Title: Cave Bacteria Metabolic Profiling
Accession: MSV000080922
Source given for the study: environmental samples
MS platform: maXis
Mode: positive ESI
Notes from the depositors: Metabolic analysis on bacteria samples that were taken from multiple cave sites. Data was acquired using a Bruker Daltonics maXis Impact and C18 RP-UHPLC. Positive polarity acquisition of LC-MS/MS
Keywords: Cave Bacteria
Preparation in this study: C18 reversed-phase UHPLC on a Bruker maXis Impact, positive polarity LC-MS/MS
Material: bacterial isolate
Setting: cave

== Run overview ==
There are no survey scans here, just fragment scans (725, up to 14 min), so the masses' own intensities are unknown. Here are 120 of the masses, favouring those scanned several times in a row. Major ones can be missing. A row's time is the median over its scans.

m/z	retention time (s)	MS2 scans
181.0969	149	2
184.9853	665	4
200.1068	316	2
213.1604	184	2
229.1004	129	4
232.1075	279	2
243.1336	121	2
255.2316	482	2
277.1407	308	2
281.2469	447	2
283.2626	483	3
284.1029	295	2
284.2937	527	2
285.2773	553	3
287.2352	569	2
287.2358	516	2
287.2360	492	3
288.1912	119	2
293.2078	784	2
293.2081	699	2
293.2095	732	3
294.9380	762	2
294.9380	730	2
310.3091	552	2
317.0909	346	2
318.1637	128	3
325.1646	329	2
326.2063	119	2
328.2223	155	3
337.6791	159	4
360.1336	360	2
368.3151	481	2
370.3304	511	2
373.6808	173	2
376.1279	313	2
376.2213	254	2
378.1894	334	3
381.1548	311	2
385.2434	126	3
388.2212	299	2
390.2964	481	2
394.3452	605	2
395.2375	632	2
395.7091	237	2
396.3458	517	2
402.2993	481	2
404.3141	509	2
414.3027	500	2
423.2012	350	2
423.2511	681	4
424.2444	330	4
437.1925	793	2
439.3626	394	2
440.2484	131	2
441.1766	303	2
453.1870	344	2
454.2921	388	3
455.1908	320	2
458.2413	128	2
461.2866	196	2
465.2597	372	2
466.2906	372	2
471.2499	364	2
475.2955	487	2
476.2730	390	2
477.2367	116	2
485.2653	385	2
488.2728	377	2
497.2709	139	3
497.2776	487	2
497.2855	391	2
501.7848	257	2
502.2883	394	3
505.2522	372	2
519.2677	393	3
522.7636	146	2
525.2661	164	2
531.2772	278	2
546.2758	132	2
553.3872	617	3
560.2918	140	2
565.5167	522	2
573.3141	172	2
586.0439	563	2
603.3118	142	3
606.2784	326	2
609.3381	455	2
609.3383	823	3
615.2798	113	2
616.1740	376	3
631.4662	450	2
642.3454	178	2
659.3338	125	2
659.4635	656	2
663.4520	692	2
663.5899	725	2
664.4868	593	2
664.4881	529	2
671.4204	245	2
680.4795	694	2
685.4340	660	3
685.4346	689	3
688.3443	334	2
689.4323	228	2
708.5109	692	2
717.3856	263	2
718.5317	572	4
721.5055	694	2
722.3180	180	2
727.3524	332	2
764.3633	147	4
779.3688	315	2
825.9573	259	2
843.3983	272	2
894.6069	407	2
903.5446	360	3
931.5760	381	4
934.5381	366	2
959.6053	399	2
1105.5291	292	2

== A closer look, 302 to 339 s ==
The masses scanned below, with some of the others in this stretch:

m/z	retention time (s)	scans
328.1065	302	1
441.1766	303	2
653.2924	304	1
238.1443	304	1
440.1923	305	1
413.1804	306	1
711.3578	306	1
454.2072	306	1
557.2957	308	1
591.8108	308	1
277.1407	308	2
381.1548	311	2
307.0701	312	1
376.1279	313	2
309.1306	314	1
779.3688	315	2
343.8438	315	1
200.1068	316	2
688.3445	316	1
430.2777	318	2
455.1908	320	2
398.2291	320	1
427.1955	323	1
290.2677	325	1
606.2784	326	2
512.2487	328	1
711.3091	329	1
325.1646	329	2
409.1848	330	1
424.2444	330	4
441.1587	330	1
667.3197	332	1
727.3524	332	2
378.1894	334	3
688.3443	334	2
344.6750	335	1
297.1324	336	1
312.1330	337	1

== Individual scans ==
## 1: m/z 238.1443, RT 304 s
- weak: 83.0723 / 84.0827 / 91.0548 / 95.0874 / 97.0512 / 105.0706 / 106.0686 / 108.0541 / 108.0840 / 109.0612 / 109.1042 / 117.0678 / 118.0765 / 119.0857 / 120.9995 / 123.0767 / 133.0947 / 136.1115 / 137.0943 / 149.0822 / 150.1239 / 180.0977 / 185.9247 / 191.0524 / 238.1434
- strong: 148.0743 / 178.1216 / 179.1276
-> Assigned product ions: 178.1216 C11H16NO+, 148.0743 C9H10NO+, 136.1115 C9H14N+. Tentative composition C13H20NO3+. Estimated probability 0.71.

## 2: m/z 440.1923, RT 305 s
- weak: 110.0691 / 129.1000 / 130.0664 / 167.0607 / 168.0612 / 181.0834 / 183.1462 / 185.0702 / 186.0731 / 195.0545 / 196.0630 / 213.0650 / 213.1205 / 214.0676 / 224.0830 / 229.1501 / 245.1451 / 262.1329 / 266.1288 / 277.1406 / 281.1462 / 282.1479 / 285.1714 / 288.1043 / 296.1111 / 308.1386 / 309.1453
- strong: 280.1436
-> Fragments: 213.0650 C12H9N2O2+, 195.0545 C12H7N2O+, 185.0702 C11H9N2O+, 167.0607 C11H7N2+. Ion C22H26N5O5+, likely [M+H]+ of C22H25N5O5; structure open. Estimated probability 0.78.
Ranked candidates for C22H25N5O5 [M+H]+:
CC(C)CC(NC(=O)c1cc2c(cn1)[nH]c1ccccc12)C(=O)NC(CC(N)=O)C(=O)O (in silico) 18%
other 82%

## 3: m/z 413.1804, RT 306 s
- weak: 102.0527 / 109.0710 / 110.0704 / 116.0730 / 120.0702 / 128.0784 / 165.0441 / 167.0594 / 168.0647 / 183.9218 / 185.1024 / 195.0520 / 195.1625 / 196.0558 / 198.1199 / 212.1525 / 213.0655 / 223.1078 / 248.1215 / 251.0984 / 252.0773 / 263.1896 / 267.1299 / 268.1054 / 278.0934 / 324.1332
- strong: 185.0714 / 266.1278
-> Assigned product ions: 266.1278 C16H16N3O+, 213.0655 C12H9N2O2+, 185.0714 C11H9N2O+. Likely CC(C)C(NC(=O)c1cc2c(cn1)[nH]c1ccccc12)C(=O)NC(C(=O)O)C(C)O or a close isomer (C21H24N4O5, [M+H]+). Estimated probability 0.71.

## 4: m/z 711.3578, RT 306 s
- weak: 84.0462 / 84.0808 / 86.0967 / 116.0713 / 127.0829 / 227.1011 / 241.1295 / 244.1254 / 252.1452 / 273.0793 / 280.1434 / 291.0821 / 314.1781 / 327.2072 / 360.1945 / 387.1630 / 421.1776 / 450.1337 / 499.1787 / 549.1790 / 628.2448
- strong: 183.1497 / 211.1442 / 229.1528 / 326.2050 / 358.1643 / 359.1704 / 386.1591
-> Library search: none. Formula: undetermined. By mass alone: 116.0713 C5H10NO2+, 86.0967 C5H12N+, 84.0808 C5H10N+, 84.0462 C4H6NO+. Often a marker: 86.0967 (leucine or isoleucine immonium), 84.0808 (lysine or pipecolate immonium); isomers are possible.

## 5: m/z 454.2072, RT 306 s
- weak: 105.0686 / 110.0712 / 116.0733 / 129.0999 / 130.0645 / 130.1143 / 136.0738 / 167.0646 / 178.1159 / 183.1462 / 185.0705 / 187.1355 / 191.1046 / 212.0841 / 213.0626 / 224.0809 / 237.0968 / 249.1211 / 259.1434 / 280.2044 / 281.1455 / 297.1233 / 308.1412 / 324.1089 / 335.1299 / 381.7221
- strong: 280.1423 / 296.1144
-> Tentative composition C23H28N5O5+. This ion alone may not settle the call. Estimated probability 0.85.

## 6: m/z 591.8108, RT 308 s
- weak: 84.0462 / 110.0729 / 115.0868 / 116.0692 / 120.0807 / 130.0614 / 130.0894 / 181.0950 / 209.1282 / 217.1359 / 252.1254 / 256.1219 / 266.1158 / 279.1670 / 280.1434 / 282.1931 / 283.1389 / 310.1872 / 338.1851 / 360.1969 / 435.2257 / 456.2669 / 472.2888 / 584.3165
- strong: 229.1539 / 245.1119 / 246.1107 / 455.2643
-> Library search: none. Formula: undetermined. By mass alone: 116.0692 C5H10NO2+, 115.0868 C5H11N2O+, 84.0462 C4H6NO+. Often a marker: 84.0462 (glutamate or glutamine fragment); isomers are possible.

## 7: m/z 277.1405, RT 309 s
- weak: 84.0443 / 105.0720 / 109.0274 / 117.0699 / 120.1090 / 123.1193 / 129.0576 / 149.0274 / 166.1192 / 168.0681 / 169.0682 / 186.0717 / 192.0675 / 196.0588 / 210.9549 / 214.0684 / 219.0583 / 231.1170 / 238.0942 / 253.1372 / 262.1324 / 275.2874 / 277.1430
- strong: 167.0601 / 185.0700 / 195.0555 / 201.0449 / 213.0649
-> Tentative composition C14H22NaO4+. This ion alone may not settle the call. Some main peaks are unassigned, so the spectrum may be mixed.

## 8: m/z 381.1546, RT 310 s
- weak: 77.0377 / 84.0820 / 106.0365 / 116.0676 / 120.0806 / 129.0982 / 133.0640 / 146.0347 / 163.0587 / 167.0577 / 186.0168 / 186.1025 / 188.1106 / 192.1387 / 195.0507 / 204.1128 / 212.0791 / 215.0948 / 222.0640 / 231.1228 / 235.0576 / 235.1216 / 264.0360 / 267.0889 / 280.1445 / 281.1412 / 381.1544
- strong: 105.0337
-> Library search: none. Formula candidates: C20H21N4O4+, score 0.13.

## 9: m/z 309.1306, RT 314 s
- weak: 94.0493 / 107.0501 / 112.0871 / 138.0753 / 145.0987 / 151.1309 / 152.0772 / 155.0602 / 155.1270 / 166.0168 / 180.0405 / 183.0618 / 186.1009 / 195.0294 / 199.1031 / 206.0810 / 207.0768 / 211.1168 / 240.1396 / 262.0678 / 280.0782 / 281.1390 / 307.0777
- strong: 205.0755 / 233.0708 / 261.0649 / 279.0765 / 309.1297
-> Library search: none. Formula: undetermined.

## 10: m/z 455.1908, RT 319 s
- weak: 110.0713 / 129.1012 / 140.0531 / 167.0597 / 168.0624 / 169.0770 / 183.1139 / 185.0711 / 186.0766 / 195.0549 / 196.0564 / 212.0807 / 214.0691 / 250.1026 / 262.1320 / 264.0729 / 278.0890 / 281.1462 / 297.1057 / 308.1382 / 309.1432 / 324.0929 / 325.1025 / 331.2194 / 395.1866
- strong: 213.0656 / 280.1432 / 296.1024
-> Fragment formulas: 296.1024 C16H14N3O3+, 280.1432 C17H18N3O+, 213.0656 C12H9N2O2+. Tentative composition C23H27N4O6+. Estimated probability 0.53.

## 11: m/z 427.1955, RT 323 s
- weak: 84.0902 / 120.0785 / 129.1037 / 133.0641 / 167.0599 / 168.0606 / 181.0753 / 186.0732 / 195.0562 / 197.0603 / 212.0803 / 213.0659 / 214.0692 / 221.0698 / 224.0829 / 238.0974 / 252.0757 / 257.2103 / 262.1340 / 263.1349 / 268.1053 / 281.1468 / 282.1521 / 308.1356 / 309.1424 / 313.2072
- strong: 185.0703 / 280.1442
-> Assigned ions: 280.1442 C17H18N3O+, 213.0659 C12H9N2O2+, 212.0803 C12H10N3O+, 195.0562 C12H7N2O+, 185.0703 C11H9N2O+, 167.0599 C11H7N2+. Tentatively CCC(C)C(NC(=O)c1cc2c(cn1)[nH]c1ccccc12)C(=O)NC(C(=O)O)C(C)O or a related isomer (C22H26N4O5, [M+H]+). Estimated probability 0.50.

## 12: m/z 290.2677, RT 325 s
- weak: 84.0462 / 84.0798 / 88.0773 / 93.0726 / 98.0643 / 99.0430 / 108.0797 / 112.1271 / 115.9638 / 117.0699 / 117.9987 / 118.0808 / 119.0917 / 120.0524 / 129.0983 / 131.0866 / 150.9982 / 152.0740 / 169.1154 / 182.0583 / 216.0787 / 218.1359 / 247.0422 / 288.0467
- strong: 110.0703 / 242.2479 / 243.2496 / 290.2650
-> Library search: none. Formula: undetermined. By mass alone: 88.0773 C4H10NO+, 84.0798 C5H10N+, 84.0462 C4H6NO+. Often a marker: 84.0798 (lysine or pipecolate immonium); isomers are possible.

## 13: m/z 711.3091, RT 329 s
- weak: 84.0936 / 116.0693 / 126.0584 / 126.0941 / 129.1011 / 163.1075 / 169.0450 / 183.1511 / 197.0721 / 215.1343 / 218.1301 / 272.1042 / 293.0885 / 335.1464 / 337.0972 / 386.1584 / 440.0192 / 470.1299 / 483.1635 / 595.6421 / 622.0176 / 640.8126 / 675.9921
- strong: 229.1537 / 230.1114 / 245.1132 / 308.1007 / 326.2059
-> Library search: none. Formula: undetermined. By mass alone: 116.0693 C5H10NO2+.

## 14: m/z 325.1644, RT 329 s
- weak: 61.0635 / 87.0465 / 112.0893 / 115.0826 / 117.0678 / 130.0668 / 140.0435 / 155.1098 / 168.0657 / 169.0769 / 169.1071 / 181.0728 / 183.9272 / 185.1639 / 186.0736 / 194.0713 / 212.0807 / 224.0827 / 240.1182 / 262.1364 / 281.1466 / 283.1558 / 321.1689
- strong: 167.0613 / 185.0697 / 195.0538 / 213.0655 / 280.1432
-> Ion C18H21N4O2+, likely [M+H]+ of C18H20N4O2; structure open. Estimated probability 0.81.

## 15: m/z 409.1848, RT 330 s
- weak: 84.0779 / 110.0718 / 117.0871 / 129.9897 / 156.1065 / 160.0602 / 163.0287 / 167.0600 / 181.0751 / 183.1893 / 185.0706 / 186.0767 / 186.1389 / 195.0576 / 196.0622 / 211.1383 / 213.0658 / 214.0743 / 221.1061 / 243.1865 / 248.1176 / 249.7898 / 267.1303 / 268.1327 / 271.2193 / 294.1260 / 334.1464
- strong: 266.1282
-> Assigned ions: 266.1282 C16H16N3O+, 213.0658 C12H9N2O2+, 185.0706 C11H9N2O+, 167.0600 C11H7N2+. Tentatively CC(C)C(NC(=O)c1cc2c(cn1)[nH]c1ccccc12)C(=O)N1CCCC1C(=O)O or a related isomer (C22H24N4O4, [M+H]+). Estimated probability 0.60.

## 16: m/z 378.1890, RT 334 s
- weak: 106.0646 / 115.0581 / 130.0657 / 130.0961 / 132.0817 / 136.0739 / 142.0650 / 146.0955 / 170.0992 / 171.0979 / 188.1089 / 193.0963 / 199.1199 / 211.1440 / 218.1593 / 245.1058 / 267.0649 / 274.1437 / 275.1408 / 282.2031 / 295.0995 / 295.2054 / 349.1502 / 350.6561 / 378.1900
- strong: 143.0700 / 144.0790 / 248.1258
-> Ion C20H28NO6+, likely [M+H]+ of C20H27NO6; structure open. This scan alone may not settle the call. Estimated probability 0.75.
Ranked candidates for C20H27NO6 [M+H]+:
C=C(C)C(=O)OCC(O)CN(CC(O)COC(=O)C(=C)C)c1ccccc1 27%
other 73%

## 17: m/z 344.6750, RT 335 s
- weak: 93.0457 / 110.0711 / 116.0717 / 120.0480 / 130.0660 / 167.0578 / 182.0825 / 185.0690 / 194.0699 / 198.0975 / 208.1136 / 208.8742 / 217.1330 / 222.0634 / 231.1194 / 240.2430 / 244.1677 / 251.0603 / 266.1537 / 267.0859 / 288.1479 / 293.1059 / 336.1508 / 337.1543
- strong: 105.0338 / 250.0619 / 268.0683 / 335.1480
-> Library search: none. Formula: undetermined. By mass alone: 116.0717 C5H10NO2+.

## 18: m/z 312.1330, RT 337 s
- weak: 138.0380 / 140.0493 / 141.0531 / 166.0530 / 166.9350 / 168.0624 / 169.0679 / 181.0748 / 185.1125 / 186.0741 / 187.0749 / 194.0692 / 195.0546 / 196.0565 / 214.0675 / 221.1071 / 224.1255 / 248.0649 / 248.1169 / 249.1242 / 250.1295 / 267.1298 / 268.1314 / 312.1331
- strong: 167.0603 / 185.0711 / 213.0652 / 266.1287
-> Peaks explained: 266.1287 C16H16N3O+, 213.0652 C12H9N2O2+, 185.0711 C11H9N2O+, 167.0603 C11H7N2+. [M+H]+ of C17H17N3O3; best candidate, uncertain: CC(C)C(NC(=O)c1cc2c(cn1)[nH]c1ccccc12)C(=O)O. Estimated probability 0.58.
Ranked candidates for C17H17N3O3 [M+H]+:
CC(C)C(NC(=O)c1cc2c(cn1)[nH]c1ccccc12)C(=O)O 58%
CC(C)C(NC(=O)c1nccc2c1[nH]c1ccccc12)C(=O)O (in silico) 5%
other 37%

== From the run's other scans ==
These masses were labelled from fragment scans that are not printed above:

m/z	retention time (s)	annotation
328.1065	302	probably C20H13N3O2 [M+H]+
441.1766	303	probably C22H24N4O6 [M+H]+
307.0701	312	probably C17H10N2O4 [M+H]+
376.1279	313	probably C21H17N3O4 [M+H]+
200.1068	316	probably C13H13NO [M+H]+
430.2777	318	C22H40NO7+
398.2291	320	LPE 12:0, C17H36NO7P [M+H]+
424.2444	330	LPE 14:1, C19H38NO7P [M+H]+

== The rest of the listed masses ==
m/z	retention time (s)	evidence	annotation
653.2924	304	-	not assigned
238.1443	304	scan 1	tentatively C13H20NO3+
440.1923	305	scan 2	probably C22H25N5O5 [M+H]+
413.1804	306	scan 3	likely CC(C)C(NC(=O)c1cc2c(cn1)[nH]c1ccccc12)C(=O)NC(C(=O)O)C(C)O or an isomer, C21H24N4O5 [M+H]+
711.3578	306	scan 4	not assigned
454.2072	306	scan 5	tentatively C23H28N5O5+
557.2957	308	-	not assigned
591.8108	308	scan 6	not assigned
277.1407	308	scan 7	tentatively C14H22NaO4+ (the spectrum may be mixed)
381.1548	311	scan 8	not assigned
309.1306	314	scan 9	not assigned
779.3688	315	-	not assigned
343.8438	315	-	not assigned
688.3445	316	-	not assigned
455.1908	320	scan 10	tentatively C23H27N4O6+
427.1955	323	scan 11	tentatively CCC(C)C(NC(=O)c1cc2c(cn1)[nH]c1ccccc12)C(=O)NC(C(=O)O)C(C)O or an isomer, C22H26N4O5 [M+H]+
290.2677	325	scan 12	not assigned
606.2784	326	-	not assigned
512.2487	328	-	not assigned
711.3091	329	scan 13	not assigned
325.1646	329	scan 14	probably C18H20N4O2 [M+H]+
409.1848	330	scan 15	tentatively CC(C)C(NC(=O)c1cc2c(cn1)[nH]c1ccccc12)C(=O)N1CCCC1C(=O)O or an isomer, C22H24N4O4 [M+H]+
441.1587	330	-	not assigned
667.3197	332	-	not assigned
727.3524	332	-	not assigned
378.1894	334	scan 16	probably C20H27NO6 [M+H]+
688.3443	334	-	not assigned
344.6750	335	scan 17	not assigned
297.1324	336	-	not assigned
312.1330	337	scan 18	tentatively CC(C)C(NC(=O)c1cc2c(cn1)[nH]c1ccccc12)C(=O)O, C17H17N3O3 [M+H]+